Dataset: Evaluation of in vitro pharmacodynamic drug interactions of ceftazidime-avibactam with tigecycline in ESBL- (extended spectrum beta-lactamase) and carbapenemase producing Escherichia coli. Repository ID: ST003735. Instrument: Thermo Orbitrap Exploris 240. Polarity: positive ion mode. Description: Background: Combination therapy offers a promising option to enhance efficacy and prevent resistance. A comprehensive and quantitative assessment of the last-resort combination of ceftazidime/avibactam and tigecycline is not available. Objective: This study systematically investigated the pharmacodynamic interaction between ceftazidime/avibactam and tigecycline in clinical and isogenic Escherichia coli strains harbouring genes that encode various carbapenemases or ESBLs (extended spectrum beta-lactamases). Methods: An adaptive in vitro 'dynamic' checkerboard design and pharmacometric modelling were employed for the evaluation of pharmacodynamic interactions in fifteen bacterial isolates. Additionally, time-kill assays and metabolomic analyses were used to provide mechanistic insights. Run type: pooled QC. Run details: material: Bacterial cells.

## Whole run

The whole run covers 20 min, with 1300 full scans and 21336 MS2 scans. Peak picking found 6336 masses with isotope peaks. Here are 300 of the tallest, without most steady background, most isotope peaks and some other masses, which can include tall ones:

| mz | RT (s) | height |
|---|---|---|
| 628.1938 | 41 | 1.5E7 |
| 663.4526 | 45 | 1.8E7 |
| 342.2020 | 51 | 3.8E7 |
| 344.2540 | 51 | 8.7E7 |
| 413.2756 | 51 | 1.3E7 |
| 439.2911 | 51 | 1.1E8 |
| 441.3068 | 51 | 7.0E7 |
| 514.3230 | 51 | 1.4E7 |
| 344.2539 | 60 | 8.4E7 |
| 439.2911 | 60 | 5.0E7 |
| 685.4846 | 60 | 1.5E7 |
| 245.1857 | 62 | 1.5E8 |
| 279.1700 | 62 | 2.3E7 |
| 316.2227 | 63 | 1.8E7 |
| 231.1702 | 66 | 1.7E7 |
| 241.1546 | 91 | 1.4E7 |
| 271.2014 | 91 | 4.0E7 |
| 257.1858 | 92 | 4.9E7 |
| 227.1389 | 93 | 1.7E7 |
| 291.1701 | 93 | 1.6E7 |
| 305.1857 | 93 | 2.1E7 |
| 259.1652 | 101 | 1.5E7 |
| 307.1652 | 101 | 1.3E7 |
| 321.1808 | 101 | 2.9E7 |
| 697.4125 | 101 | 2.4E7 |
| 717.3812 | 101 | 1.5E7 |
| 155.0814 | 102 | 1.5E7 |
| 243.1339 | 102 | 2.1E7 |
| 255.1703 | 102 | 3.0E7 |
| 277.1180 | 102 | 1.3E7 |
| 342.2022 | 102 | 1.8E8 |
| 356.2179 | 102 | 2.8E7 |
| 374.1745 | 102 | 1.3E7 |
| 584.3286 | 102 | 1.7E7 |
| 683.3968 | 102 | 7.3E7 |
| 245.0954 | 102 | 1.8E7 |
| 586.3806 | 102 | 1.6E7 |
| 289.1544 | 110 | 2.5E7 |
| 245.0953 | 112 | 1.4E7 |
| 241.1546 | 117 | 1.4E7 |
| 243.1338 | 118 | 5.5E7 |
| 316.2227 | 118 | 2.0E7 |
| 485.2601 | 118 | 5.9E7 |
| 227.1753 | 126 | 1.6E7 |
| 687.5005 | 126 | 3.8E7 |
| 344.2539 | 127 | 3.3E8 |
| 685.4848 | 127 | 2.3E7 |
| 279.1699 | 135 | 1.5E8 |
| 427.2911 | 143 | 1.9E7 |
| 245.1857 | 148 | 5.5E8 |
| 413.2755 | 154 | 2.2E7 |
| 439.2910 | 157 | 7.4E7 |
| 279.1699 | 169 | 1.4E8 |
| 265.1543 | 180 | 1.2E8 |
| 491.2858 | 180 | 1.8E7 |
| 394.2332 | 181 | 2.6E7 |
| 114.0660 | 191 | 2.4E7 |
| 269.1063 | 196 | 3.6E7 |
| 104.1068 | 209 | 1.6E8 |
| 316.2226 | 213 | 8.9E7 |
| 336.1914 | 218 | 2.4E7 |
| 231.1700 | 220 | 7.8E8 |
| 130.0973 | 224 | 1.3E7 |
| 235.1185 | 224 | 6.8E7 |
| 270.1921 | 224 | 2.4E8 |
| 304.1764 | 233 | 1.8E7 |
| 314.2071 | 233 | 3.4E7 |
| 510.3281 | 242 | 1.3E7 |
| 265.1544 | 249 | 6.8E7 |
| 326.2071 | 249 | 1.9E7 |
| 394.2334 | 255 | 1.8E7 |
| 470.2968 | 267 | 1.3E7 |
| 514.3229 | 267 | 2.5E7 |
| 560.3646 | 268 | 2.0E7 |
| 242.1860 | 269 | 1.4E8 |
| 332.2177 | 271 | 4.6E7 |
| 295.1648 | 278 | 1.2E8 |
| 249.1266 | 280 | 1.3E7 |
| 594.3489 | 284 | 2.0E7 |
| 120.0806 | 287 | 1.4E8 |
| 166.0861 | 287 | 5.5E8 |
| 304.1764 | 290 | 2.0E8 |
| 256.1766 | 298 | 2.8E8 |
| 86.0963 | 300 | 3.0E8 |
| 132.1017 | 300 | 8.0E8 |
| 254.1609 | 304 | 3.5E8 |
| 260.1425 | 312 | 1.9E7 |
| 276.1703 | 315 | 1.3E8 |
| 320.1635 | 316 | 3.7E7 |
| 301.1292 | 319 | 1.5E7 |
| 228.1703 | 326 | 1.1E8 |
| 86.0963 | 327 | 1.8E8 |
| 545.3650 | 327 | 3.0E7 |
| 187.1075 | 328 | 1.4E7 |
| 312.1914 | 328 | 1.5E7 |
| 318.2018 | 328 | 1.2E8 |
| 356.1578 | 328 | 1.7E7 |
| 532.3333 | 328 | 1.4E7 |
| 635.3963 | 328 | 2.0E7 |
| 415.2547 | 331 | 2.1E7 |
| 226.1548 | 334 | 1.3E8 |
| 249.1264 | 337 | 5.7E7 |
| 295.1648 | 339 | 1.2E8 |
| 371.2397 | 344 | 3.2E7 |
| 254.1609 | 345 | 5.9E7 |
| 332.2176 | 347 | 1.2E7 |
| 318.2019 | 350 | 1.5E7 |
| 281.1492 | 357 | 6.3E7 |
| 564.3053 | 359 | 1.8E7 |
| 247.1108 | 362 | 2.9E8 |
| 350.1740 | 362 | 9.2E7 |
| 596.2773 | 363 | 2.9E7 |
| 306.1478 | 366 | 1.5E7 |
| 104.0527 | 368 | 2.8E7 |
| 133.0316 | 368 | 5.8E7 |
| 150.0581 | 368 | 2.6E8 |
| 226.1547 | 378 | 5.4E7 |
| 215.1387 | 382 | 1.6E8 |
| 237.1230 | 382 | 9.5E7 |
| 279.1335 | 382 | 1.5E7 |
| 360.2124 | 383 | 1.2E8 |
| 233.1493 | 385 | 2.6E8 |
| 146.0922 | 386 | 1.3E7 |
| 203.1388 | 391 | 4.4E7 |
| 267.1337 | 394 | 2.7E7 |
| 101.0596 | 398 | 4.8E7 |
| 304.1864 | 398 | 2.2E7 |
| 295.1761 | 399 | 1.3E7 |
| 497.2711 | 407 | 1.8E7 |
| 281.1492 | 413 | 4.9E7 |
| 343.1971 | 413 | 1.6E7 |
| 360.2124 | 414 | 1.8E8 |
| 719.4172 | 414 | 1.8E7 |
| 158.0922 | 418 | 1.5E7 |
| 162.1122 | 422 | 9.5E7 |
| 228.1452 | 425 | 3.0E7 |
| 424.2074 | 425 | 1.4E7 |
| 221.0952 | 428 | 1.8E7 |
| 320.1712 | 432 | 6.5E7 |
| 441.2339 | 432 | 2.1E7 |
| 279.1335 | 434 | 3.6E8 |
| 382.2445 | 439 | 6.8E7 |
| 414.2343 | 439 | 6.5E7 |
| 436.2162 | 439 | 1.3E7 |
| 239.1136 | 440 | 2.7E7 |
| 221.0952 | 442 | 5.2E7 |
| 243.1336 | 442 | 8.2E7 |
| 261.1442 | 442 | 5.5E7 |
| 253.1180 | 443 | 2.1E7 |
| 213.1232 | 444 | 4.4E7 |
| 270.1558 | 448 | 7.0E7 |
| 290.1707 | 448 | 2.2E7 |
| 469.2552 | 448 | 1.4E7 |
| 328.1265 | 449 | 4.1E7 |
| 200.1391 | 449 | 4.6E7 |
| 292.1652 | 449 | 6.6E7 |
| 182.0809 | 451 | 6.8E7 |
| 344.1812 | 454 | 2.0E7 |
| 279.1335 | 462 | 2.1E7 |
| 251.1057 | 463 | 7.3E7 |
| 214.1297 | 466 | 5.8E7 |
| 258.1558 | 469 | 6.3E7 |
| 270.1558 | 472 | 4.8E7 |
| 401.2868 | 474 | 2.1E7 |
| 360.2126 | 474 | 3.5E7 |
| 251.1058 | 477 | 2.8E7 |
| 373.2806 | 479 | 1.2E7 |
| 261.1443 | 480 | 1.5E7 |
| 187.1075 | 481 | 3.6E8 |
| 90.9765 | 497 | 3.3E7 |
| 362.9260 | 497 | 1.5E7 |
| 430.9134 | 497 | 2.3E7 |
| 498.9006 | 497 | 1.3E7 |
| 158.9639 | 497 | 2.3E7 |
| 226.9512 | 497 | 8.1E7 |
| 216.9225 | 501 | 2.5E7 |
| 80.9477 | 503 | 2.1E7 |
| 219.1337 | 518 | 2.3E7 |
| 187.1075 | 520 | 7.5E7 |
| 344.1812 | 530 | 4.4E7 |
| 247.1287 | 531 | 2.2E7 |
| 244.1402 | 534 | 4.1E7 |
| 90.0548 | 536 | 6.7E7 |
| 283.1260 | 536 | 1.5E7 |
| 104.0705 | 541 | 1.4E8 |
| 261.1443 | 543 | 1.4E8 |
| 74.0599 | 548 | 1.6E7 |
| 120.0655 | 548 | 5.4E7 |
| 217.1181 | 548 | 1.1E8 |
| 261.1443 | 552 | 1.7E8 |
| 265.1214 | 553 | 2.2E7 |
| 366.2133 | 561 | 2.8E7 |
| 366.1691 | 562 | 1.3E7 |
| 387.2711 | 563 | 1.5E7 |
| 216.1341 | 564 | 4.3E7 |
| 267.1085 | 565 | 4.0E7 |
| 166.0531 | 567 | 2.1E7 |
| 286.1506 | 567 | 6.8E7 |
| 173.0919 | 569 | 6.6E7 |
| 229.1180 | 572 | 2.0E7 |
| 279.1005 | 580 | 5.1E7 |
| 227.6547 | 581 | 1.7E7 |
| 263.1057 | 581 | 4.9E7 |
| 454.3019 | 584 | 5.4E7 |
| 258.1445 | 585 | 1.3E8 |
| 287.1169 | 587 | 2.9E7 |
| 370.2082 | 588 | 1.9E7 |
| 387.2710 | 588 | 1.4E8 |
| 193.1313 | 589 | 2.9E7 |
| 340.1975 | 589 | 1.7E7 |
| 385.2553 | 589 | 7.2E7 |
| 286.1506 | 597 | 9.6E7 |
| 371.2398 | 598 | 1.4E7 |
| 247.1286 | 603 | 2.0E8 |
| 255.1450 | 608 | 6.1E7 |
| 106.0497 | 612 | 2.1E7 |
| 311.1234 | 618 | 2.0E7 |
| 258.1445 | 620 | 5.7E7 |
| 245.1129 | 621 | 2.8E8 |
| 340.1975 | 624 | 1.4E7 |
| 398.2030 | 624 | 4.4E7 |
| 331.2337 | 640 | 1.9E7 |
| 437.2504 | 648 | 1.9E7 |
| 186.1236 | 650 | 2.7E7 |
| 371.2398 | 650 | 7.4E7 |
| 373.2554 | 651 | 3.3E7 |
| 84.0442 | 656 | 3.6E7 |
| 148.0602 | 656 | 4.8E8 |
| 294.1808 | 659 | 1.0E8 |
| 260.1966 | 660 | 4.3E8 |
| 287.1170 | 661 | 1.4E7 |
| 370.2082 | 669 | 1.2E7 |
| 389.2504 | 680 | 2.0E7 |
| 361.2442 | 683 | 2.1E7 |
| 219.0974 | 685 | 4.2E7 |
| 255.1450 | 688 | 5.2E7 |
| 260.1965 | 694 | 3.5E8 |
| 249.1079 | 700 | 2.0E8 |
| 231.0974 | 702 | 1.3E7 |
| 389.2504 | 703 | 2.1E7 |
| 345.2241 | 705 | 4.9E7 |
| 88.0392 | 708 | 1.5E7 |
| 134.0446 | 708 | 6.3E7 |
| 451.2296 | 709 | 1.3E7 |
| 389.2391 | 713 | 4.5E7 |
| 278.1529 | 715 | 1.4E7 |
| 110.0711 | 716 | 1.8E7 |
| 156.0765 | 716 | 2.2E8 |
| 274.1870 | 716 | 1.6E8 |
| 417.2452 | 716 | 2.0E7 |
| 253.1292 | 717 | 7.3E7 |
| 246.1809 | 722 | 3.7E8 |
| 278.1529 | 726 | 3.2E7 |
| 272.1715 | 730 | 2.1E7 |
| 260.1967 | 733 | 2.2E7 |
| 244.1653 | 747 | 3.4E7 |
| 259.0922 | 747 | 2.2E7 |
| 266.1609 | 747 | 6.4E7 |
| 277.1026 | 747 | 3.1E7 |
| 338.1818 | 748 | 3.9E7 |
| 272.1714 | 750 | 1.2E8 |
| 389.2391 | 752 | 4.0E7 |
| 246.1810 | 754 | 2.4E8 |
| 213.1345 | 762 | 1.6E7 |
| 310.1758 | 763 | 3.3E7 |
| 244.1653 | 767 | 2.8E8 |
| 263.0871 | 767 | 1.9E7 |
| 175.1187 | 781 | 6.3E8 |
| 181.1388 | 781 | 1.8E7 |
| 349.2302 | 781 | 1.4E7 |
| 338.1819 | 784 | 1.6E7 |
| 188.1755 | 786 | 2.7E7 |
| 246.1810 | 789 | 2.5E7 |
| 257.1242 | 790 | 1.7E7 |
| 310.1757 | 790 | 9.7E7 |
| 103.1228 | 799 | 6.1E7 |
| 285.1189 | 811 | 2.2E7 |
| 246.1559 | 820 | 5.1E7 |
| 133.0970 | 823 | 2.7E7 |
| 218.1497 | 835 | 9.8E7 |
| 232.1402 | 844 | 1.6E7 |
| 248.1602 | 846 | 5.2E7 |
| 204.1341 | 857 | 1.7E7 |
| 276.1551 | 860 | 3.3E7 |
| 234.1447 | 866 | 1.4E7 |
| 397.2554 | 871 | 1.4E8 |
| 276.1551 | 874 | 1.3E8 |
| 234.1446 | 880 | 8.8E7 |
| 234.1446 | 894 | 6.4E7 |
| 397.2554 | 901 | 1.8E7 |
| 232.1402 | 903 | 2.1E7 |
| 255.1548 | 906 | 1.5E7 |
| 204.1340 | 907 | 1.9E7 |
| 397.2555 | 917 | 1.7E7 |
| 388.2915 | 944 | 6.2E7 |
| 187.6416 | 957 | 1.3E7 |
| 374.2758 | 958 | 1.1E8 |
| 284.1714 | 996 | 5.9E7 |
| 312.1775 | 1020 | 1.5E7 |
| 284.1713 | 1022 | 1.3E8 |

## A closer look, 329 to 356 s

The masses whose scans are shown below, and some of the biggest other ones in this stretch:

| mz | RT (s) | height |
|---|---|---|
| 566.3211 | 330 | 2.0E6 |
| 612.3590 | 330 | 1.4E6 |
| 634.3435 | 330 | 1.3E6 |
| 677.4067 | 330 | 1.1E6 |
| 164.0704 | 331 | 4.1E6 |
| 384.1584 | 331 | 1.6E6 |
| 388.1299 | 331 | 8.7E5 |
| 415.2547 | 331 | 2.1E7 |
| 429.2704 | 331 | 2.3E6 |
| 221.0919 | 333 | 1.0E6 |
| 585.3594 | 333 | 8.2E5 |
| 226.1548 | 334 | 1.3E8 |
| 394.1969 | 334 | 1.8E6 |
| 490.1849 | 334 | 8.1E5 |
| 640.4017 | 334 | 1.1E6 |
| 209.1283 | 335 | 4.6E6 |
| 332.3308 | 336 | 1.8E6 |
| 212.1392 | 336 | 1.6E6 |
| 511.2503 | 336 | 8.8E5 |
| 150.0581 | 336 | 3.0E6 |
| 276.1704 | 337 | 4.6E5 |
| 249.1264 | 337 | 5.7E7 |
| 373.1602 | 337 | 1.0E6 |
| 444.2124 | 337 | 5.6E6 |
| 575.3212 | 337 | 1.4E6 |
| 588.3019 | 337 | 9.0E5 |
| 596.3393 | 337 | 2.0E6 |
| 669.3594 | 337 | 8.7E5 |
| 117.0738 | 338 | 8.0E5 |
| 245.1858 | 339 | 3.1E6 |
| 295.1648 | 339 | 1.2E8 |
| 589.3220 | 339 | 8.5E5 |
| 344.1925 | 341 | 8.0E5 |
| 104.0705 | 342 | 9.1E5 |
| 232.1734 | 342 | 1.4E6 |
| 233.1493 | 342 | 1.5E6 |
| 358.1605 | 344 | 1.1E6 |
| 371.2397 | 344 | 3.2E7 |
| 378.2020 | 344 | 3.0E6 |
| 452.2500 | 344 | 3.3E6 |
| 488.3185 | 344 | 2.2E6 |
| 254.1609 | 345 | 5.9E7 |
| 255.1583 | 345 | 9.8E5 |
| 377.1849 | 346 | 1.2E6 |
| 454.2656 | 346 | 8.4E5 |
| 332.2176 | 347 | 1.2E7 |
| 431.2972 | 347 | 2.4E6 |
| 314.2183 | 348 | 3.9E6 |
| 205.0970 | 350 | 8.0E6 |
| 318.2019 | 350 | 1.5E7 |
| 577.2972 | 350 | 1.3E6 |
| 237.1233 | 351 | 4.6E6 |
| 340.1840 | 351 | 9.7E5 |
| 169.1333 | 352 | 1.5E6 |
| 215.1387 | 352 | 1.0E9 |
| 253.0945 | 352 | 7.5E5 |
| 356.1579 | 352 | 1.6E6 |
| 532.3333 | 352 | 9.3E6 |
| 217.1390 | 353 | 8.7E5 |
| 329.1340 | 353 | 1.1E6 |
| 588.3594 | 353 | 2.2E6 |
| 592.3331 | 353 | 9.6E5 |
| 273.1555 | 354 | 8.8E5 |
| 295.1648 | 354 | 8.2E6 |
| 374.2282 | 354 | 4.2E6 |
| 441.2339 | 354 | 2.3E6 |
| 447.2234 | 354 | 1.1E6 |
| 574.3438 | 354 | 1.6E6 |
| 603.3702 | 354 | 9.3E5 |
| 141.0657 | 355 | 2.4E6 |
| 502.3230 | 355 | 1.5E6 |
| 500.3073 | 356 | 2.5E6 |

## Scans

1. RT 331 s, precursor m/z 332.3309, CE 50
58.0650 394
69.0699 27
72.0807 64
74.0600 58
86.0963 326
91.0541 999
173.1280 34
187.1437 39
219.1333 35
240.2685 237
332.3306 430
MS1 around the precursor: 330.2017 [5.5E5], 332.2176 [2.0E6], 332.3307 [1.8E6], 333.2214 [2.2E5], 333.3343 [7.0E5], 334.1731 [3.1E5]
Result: Benzyl-dimethyl-tetradecylammonium, CCCCCCCCCCCCCC[N+](C)(C)Cc1ccccc1 or a close isomer (C23H42N, [M]+). Class: Benzene and substituted derivatives.
Assigned peaks: m/z 332.3306 precursor; m/z 240.2685 C16H34N+; m/z 91.0541 C7H7+; m/z 86.0963 C5H12N+; m/z 72.0807 C4H10N+; m/z 58.0650 C3H8N+

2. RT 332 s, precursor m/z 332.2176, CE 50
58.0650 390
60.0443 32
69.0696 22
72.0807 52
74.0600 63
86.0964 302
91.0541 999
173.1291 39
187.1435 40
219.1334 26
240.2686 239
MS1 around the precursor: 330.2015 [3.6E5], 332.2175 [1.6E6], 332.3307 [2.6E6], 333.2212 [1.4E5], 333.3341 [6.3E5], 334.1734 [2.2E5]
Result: C15H30N3O5+; most likely C15H29N3O5 as [M+H]+. No structure assigned.
Assigned peaks: m/z 187.1435 C9H19N2O2+; m/z 91.0541 C7H7+; m/z 86.0964 C5H12N+; m/z 74.0600 C3H8NO+; m/z 72.0807 C4H10N+; m/z 58.0650 C3H8N+
Structure candidates for C15H29N3O5 [M+H]+, most likely first: Ile-Thr-Val, CCC(C)C(N)C(=O)NC(C(=O)NC(C(=O)O)C(C)C)C(C)O 0.50; Leu-Thr-Val, CC(C)CC(N)C(=O)NC(C(=O)NC(C(=O)O)C(C)C)C(C)O 0.08; none of these 0.42

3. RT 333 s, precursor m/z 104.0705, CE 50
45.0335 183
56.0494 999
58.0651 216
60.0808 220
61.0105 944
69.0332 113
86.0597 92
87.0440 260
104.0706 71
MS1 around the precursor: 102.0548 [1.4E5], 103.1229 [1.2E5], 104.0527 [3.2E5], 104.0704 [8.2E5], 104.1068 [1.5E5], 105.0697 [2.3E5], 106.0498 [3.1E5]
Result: C4H10NO2+; most likely C4H9NO2 as [M+H]+. No structure assigned.
Assigned peaks: m/z 104.0706 precursor; m/z 87.0440 C4H7O2+; m/z 86.0597 C4H8NO+; m/z 69.0332 C4H5O+; m/z 60.0808 C3H10N+; m/z 58.0651 C3H8N+; m/z 56.0494 C3H6N+; m/z 45.0335 C2H5O+

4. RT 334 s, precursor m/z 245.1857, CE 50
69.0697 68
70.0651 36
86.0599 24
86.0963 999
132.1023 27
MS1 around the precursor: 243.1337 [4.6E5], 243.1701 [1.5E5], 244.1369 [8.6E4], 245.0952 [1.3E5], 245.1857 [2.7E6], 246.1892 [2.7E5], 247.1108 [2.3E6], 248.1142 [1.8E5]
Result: Tentatively H-Leu-Ile-OH, CCC(C)C(NC(=O)C(N)CC(C)C)C(=O)O or a related isomer (C12H24N2O3, [M+H]+). Class: Carboxylic acids and derivatives.
Assigned peaks: m/z 86.0963 C5H12N+; m/z 69.0697 C5H9+

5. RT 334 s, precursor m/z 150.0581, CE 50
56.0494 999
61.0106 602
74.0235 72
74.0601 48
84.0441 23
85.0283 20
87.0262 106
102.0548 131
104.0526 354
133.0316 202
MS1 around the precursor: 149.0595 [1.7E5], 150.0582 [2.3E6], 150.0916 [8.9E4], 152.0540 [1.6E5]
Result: Methionine, C5H11NO2S, [M+H]+, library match (level 2). SMILES CSCCC(N)C(=O)O. Class: Organic acids and derivatives > Carboxylic acids and derivatives.
Assigned peaks: m/z 133.0316 C5H9O2S+; m/z 104.0526 C4H10NS+; m/z 102.0548 C4H8NO2+; m/z 87.0262 C4H7S+; m/z 85.0283 C4H5O2+; m/z 84.0441 C4H6NO+; m/z 74.0601 C3H8NO+; m/z 74.0235 C2H4NO2+; m/z 61.0106 C2H5S+; m/z 56.0494 C3H6N+

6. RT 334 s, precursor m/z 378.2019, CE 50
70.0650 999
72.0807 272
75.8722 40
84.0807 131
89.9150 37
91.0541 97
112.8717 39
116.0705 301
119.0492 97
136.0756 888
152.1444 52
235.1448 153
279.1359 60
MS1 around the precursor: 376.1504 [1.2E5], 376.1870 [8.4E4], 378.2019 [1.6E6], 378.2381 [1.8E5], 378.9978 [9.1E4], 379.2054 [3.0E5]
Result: Tentatively Val-Tyr-Pro, CC(C)C(N)C(=O)NC(Cc1ccc(O)cc1)C(=O)N1CCCC1C(=O)O or a related isomer (C19H27N3O5, [M+H]+). Class: Carboxylic acids and derivatives.
Assigned peaks: m/z 235.1448 C13H19N2O2+; m/z 136.0756 C8H10NO+; m/z 119.0492 C8H7O+; m/z 116.0705 C5H10NO2+; m/z 91.0541 C7H7+; m/z 84.0807 C5H10N+; m/z 72.0807 C4H10N+; m/z 70.0650 C4H8N+

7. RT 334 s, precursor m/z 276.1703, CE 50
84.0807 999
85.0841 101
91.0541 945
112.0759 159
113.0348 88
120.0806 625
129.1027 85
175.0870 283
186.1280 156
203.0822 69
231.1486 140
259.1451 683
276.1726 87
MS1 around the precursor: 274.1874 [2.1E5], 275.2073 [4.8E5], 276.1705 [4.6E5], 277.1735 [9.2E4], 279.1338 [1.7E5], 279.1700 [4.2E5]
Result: C15H22N3O2+; most likely C15H21N3O2 as [M+H]+. No structure assigned. Class: Carboxylic acids and derivatives.
Assigned peaks: m/z 276.1726 precursor; m/z 231.1486 C14H19N2O+; m/z 203.0822 C11H11N2O2+; m/z 186.1280 C13H16N+; m/z 175.0870 C10H11N2O+; m/z 129.1027 C6H13N2O+; m/z 120.0806 C8H10N+; m/z 113.0348 C4H5N2O2+; m/z 112.0759 C6H10NO+; m/z 91.0541 C7H7+; m/z 84.0807 C5H10N+
Structure candidates for C15H21N3O2 [M+H]+, most likely first: 3-(4-aminobutyl)-6-benzylpiperazine-2,5-dione, NCCCCC1NC(=O)C(Cc2ccccc2)NC1=O 0.17; CC(C)(N)CC1NC(=O)C(Cc2ccccc2)NC1=O (in silico) 0.05; none of these 0.78

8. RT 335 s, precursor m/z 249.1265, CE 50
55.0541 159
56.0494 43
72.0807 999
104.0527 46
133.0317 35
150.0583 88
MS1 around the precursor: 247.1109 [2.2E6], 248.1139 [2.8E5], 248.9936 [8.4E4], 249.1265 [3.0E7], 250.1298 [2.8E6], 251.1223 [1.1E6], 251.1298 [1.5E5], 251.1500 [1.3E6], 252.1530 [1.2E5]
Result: [M+H]+ of C10H20N2O3S; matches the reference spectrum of CSCCC(NC(=O)C(N)C(C)C)C(=O)O. Belongs to Organic acids and derivatives > Carboxylic acids and derivatives.
Assigned peaks: m/z 150.0583 C5H12NO2S+ from *NC(CCSC)C(=O)O; m/z 133.0317 C5H9O2S+ from *C(CCSC)C(=O)O; m/z 104.0527 C4H10NS+; m/z 72.0807 C4H10N+ valine immonium; m/z 56.0494 C3H6N+; m/z 55.0541 C4H7+

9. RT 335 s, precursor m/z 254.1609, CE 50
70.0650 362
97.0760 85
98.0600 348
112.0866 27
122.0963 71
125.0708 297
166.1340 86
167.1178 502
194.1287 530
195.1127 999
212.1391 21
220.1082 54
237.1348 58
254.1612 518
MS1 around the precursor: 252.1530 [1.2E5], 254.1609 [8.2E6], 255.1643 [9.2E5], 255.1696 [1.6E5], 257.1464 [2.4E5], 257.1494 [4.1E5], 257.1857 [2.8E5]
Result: Ion formula C11H20N5O2+; adduct and structure open. Class: Carboxylic acids and derivatives.
Assigned peaks: m/z 254.1612 precursor; m/z 237.1348 C11H17N4O2+; m/z 195.1127 C10H15N2O2+; m/z 194.1287 C10H16N3O+; m/z 167.1178 C9H15N2O+; m/z 166.1340 C9H16N3+; m/z 125.0708 C6H9N2O+; m/z 122.0963 C8H12N+; m/z 98.0600 C5H8NO+; m/z 97.0760 C5H9N2+; m/z 70.0650 C4H8N+

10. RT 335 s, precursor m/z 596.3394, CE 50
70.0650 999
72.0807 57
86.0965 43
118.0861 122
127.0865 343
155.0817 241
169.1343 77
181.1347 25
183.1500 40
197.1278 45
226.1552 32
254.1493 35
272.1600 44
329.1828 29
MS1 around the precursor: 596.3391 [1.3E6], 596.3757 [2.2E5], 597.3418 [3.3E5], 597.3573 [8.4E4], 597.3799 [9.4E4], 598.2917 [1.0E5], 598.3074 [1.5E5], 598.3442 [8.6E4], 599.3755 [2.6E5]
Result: C27H46N7O8+; most likely C27H45N7O8 as [M+H]+. No structure assigned. Class: Polypeptides.
Assigned peaks: m/z 272.1600 C12H22N3O4+; m/z 197.1278 C10H17N2O2+; m/z 169.1343 C9H17N2O+; m/z 155.0817 C7H11N2O2+; m/z 127.0865 C6H11N2O+; m/z 118.0861 C5H12NO2+; m/z 86.0965 C5H12N+; m/z 72.0807 C4H10N+; m/z 70.0650 C4H8N+
Structure candidates for C27H45N7O8 [M+H]+, most likely first: CC(C)CC(NC(=O)C1CCCN1C(=O)CN)C(=O)NCC(=O)N1CCCC1C(=O)NC(C(=O)NCC(=O)O)C(C)C (in silico) 0.10; none of these 0.90

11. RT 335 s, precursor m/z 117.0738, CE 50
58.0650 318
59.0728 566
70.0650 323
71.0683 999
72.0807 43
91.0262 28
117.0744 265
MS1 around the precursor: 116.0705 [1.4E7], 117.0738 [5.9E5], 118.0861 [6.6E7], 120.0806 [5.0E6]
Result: Ion formula C5H10NO2+; adduct and structure open. Class: Carboxylic acids and derivatives. What was isolated is the M+1 isotope of that ion.

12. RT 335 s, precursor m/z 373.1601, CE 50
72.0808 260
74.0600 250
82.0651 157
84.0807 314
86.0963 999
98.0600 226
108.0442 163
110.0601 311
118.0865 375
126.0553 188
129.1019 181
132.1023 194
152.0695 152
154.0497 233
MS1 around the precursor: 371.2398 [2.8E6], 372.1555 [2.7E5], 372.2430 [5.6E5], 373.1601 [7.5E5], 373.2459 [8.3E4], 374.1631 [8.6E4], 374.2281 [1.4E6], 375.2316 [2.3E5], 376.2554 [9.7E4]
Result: By mass alone: 154.0497 C7H8NO3+, 129.1019 C6H13N2O+, 118.0865 C5H12NO2+, 110.0601 C6H8NO+, 108.0442 C6H6NO+, 98.0600 C5H8NO+, 86.0963 C5H12N+, 84.0807 C5H10N+, 82.0651 C5H8N+, 74.0600 C3H8NO+, 72.0808 C4H10N+.

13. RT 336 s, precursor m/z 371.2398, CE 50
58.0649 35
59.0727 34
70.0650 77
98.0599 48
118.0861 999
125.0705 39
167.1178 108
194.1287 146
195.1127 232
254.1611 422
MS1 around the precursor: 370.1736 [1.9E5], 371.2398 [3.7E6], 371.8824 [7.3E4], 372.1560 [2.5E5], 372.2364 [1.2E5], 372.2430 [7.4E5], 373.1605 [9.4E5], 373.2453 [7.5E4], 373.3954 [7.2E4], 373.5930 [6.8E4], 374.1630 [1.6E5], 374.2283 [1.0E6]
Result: Ranked ion formulas (unconfirmed): C16H31N6O4+, score 0.60. Top candidate: [M+H]+ of C16H30N6O4. Assuming C16H31N6O4+: peaks explained: 254.1611 C11H20N5O2+, 195.1127 C10H15N2O2+, 194.1287 C10H16N3O+, 167.1178 C9H15N2O+, 118.0861 C5H12NO2+, 98.0599 C5H8NO+, 70.0650 C4H8N+.

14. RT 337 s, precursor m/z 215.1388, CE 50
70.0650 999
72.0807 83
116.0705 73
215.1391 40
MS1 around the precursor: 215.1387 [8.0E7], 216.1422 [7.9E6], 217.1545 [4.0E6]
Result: [M+H]+ of C10H18N2O3; probably H-Pro-Val-OH, CC(C)C(NC(=O)C1CCCN1)C(=O)O or a near isomer. Class: Carboxylic acids and derivatives.
Assigned peaks: m/z 215.1391 precursor; m/z 116.0705 C5H10NO2+; m/z 72.0807 C4H10N+; m/z 70.0650 C4H8N+

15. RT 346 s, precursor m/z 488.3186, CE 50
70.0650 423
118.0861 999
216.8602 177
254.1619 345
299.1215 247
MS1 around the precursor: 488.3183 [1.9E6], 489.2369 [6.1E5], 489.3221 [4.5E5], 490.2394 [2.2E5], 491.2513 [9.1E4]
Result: By mass alone: 118.0861 C5H12NO2+, 70.0650 C4H8N+.

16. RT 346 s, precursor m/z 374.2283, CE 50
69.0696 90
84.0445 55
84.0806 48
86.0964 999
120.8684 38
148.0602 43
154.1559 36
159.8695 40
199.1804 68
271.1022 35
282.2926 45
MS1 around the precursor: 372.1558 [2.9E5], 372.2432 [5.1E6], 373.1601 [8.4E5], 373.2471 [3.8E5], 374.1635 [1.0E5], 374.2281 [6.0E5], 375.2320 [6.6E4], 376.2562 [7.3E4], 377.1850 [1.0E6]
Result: C17H32N3O6+; most likely C17H31N3O6 as [M+H]+. No structure assigned.
Assigned peaks: m/z 199.1804 C11H23N2O+; m/z 148.0602 C5H10NO4+; m/z 86.0964 C5H12N+; m/z 84.0806 C5H10N+; m/z 84.0445 C4H6NO+; m/z 69.0696 C5H9+
Structure candidates for C17H31N3O6 [M+H]+, most likely first: Ile-Ile-Glu, CCC(C)C(N)C(=O)NC(C(=O)NC(CCC(=O)O)C(=O)O)C(C)CC 0.20; Ile-Leu-Glu, CCC(C)C(N)C(=O)NC(CC(C)C)C(=O)NC(CCC(=O)O)C(=O)O 0.04; none of these 0.76

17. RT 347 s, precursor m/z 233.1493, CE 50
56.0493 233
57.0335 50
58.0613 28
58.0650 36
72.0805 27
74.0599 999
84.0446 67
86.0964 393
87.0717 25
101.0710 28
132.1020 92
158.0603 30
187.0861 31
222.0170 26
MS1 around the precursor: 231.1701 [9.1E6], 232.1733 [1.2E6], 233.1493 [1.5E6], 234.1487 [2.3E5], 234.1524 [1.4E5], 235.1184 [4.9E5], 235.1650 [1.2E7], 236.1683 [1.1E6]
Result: C10H21N2O4+; most likely C10H20N2O4 as [M+H]+. No structure assigned. Class: Carboxylic acids and derivatives.
Assigned peaks: m/z 132.1020 C6H14NO2+; m/z 86.0964 C5H12N+; m/z 84.0446 C4H6NO+; m/z 74.0599 C3H8NO+; m/z 57.0335 C3H5O+; m/z 56.0493 C3H6N+

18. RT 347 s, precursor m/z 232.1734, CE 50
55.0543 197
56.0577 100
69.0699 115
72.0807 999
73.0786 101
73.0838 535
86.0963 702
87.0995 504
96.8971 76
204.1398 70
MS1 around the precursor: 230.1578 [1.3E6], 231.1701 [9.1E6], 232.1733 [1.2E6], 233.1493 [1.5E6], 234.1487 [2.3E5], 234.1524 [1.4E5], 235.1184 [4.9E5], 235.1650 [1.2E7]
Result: Tentatively ValylIsoleucine, CCC(C)C(NC(=O)C(N)C(C)C)C(=O)O or a related isomer (C11H22N2O3, [M+H]+). Class: Carboxylic acids and derivatives. What was isolated is the M+1 isotope of that ion.

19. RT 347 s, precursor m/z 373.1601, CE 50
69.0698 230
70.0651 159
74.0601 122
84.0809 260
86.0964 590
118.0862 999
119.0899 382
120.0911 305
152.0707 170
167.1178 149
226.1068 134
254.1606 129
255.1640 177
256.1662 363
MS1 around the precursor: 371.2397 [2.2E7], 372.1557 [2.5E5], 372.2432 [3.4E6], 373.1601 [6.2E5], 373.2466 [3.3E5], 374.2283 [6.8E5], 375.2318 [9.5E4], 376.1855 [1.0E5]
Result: By mass alone: 167.1178 C9H15N2O+, 152.0707 C8H10NO2+, 118.0862 C5H12NO2+, 86.0964 C5H12N+, 84.0809 C5H10N+, 74.0601 C3H8NO+, 70.0651 C4H8N+, 69.0698 C5H9+.

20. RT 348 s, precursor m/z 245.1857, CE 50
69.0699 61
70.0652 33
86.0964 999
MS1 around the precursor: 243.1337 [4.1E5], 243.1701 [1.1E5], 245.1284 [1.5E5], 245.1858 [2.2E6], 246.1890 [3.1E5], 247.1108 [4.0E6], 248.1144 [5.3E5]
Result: Tentatively H-Leu-Ile-OH, CCC(C)C(NC(=O)C(N)CC(C)C)C(=O)O or a related isomer (C12H24N2O3, [M+H]+). Class: Carboxylic acids and derivatives.
Assigned peaks: m/z 86.0964 C5H12N+; m/z 69.0699 C5H9+

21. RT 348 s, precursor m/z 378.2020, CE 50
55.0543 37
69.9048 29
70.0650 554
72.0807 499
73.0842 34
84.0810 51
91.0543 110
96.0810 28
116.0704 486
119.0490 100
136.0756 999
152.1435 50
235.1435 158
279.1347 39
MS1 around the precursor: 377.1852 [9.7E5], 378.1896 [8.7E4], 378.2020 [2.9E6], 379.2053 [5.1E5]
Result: C19H28N3O5+; most likely C19H27N3O5 as [M+H]+. No structure assigned. Class: Carboxylic acids and derivatives.
Assigned peaks: m/z 235.1435 C13H19N2O2+; m/z 152.1435 C10H18N+; m/z 136.0756 C8H10NO+; m/z 119.0490 C8H7O+; m/z 116.0704 C5H10NO2+; m/z 91.0543 C7H7+; m/z 84.0810 C5H10N+; m/z 72.0807 C4H10N+; m/z 70.0650 C4H8N+
Structure candidates for C19H27N3O5 [M+H]+, most likely first: Val-Tyr-Pro, CC(C)C(N)C(=O)NC(Cc1ccc(O)cc1)C(=O)N1CCCC1C(=O)O 0.27; Tyr-Val-Pro, CC(C)C(NC(=O)C(N)Cc1ccc(O)cc1)C(=O)N1CCCC1C(=O)O 0.20; none of these 0.53

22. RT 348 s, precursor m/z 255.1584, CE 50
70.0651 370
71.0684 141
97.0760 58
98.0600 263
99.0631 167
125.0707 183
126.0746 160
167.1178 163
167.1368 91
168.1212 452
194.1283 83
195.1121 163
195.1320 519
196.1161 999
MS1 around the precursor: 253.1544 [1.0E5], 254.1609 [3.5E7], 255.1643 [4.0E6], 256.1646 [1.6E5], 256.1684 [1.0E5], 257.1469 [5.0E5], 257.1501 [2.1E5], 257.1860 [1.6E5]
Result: By mass alone: 97.0760 C5H9N2+, 70.0651 C4H8N+. The spectrum may be mixed.

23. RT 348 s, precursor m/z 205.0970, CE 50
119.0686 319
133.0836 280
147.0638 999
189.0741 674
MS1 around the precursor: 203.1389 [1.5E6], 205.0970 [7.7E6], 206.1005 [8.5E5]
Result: Likely siloxane background ion.

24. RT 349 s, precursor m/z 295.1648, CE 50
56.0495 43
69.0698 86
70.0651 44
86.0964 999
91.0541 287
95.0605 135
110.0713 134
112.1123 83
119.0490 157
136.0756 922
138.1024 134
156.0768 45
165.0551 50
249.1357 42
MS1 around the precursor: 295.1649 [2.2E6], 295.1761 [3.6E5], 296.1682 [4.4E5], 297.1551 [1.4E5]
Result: Tentatively H-Tyr-Ile-OH, CCC(C)C(NC(=O)C(N)Cc1ccc(O)cc1)C(=O)O or a related isomer (C15H22N2O4, [M+H]+). Class: Carboxylic acids and derivatives.
Assigned peaks: m/z 165.0551 C9H9O3+; m/z 136.0756 C8H10NO+; m/z 119.0490 C8H7O+; m/z 112.1123 C7H14N+; m/z 95.0605 C5H7N2+; m/z 91.0541 C7H7+; m/z 86.0964 C5H12N+; m/z 70.0651 C4H8N+; m/z 69.0698 C5H9+; m/z 56.0495 C3H6N+
Structure candidates for C15H22N2O4 [M+H]+, most likely first: H-Tyr-Ile-OH, CCC(C)C(NC(=O)C(N)Cc1ccc(O)cc1)C(=O)O 0.25; H-Tyr-Leu-OH, CC(C)CC(NC(=O)C(N)Cc1ccc(O)cc1)C(=O)O 0.07; none of these 0.68

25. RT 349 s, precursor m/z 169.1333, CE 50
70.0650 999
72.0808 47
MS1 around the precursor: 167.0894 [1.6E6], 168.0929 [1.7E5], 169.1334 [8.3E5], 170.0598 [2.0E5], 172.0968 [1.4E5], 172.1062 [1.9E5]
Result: Ion formula C9H17N2O+; adduct and structure open.
Assigned peaks: m/z 72.0808 C4H10N+; m/z 70.0650 C4H8N+

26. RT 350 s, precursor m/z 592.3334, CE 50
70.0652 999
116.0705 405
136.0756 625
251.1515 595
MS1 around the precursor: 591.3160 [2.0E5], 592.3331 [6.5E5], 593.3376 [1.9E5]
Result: Best ion formula, uncertain: C29H46N5O8+.
Assigned peaks: m/z 251.1515 C14H21NO3+•; m/z 136.0756 C8H10NO+; m/z 116.0705 C5H10NO2+; m/z 70.0652 C4H8N+
Structure candidates for C29H45N5O8 [M+H]+, most likely first: Gluten exorphin C, CCC(C)C(NC(=O)C1CCCN1C(=O)C(N)Cc1ccc(O)cc1)C(=O)NC(CO)C(=O)NC(CC(C)C)C(=O)O 0.40; none of these 0.60

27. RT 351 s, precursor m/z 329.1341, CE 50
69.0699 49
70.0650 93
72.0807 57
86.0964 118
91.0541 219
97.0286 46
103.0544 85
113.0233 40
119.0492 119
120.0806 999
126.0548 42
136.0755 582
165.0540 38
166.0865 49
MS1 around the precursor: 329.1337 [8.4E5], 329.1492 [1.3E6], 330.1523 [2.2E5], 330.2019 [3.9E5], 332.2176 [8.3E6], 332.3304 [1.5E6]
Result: Ranked ion formulas (unconfirmed): C14H21N2O7+, score 0.63. Top candidate: [M+H]+ of C14H20N2O7. Assuming C14H21N2O7+: assigned ions: 166.0865 C9H12NO2+, 136.0755 C8H10NO+, 126.0548 C6H8NO2+, 120.0806 C8H10N+, 119.0492 C8H7O+, 103.0544 C8H7+, 97.0286 C5H5O2+, 91.0541 C7H7+, 86.0964 C5H12N+, 72.0807 C4H10N+, 70.0650 C4H8N+, 69.0699 C5H9+. The spectrum may be mixed.

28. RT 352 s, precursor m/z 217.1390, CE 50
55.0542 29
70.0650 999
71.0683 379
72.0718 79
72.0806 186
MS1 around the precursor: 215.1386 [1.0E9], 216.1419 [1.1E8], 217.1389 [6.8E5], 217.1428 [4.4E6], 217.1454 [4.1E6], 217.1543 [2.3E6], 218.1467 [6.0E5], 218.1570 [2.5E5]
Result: Not annotated. The spectrum may be mixed.

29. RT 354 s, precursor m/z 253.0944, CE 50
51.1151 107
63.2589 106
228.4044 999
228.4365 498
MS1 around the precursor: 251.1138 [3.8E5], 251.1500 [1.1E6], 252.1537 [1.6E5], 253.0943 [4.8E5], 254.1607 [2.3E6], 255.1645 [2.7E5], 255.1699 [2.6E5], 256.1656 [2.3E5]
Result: This mass peaks at the same time as that of scan 14, and the two masses fit one molecule, C10H18N2O3, as [M+H]+ there and [M+K]+ here. The ion is then C10H18KN2O3+.

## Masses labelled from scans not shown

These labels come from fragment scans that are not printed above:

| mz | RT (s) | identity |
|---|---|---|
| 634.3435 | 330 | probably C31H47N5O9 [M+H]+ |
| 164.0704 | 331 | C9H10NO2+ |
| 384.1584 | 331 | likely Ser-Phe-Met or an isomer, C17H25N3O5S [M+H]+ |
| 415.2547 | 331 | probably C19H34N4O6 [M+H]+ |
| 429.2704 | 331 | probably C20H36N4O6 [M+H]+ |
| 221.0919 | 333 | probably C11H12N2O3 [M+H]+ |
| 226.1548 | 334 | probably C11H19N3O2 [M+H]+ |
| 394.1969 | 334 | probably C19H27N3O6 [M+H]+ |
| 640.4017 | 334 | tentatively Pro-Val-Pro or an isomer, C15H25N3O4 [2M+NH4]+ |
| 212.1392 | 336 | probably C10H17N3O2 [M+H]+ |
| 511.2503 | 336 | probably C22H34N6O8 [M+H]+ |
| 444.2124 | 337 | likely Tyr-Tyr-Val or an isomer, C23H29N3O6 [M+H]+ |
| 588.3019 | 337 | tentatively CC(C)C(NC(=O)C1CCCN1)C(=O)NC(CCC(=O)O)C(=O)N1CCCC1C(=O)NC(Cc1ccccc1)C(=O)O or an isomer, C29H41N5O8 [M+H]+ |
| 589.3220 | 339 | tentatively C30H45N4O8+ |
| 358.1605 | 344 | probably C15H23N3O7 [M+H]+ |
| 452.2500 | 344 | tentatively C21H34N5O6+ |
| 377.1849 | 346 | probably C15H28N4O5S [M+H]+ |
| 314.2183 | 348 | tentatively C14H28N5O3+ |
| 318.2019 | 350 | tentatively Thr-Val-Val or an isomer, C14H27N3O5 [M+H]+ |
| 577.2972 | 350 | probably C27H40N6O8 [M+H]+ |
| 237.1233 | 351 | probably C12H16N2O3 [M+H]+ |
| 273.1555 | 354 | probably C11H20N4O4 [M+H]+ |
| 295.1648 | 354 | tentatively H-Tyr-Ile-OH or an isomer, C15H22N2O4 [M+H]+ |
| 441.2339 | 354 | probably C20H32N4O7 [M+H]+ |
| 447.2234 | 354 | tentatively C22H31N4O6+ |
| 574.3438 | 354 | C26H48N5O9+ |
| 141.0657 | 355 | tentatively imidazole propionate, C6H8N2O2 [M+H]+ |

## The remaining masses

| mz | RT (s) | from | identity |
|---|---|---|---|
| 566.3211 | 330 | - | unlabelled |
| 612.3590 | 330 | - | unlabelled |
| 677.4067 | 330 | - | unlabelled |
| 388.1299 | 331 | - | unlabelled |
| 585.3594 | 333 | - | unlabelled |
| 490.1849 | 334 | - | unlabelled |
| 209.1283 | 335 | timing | probably [M+H-NH3]+ of the molecule that gives 226.1548 (C11H19N3O2) |
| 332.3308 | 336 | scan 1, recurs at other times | Benzyl-dimethyl-tetradecylammonium or an isomer, C23H42N [M]+, usually a lab contaminant (perhaps background, or a peak's tail) |
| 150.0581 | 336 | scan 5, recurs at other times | putatively Methionine, C5H11NO2S [M+H]+ (perhaps background, or a peak's tail) |
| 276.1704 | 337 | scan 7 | probably C15H21N3O2 [M+H]+ |
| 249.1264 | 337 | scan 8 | putatively CSCCC(NC(=O)C(N)C(C)C)C(=O)O, C10H20N2O3S [M+H]+ |
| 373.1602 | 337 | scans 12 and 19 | unlabelled |
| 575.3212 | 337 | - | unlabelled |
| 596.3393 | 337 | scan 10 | probably C27H45N7O8 [M+H]+ |
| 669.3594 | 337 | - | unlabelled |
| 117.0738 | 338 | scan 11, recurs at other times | perhaps an isotope peak of C5H10NO2+ (perhaps background, or a peak's tail) |
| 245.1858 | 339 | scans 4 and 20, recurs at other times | tentatively H-Leu-Ile-OH or an isomer, C12H24N2O3 [M+H]+ (perhaps background, or a peak's tail) |
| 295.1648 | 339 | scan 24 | tentatively H-Tyr-Ile-OH or an isomer, C15H22N2O4 [M+H]+ |
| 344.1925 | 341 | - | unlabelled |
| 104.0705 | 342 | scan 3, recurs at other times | probably C4H9NO2 [M+H]+ (perhaps background, or a peak's tail) |
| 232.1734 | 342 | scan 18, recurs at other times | perhaps an isotope peak of C11H23N2O3+ (perhaps background, or a peak's tail) |
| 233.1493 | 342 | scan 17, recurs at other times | probably C10H20N2O4 [M+H]+ (perhaps background, or a peak's tail) |
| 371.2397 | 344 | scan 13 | unlabelled |
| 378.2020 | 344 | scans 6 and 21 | tentatively Val-Tyr-Pro or an isomer, C19H27N3O5 [M+H]+ |
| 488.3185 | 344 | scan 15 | unlabelled |
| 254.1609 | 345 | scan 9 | C11H20N5O2+ |
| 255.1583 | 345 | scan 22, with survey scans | probably an isotope peak of 254.1609 |
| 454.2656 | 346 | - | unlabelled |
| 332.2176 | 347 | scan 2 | probably C15H29N3O5 [M+H]+ |
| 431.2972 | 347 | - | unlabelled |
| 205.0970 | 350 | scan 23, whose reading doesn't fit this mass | unlabelled |
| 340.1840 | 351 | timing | probably [M+Na]+ of the molecule that gives 318.2019 (tentatively Thr-Val-Val or an isomer) |
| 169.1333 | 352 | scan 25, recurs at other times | C9H17N2O+ (perhaps background, or a peak's tail) |
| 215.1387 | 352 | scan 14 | likely H-Pro-Val-OH or an isomer, C10H18N2O3 [M+H]+ |
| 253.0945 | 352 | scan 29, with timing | probably [M+K]+ of the molecule that gives 215.1387 (likely H-Pro-Val-OH or an isomer) |
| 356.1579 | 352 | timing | probably [M+K]+ of the molecule that gives 318.2019 (tentatively Thr-Val-Val or an isomer) |
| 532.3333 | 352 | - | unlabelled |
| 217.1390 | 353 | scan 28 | unlabelled |
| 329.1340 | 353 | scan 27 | unlabelled |
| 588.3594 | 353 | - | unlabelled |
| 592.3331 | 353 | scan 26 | tentatively C29H46N5O8+ |
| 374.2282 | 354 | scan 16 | probably C17H31N3O6 [M+H]+ |
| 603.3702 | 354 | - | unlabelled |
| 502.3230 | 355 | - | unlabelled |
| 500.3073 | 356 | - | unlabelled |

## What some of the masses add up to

- At 334 s, 2 masses probably come from one molecule, C11H19N3O2: 226.1548 [M+H]+ and 209.1283 [M+H-NH3]+.
- At 350 s, 3 masses probably come from one molecule, tentatively Thr-Val-Val or an isomer (C14H27N3O5): 318.2019 [M+H]+, 340.1840 [M+Na]+ and 356.1579 [M+K]+.
- At 352 s, 2 masses probably come from one molecule, likely H-Pro-Val-OH or an isomer (C10H18N2O3): 215.1387 [M+H]+ and 253.0945 [M+K]+.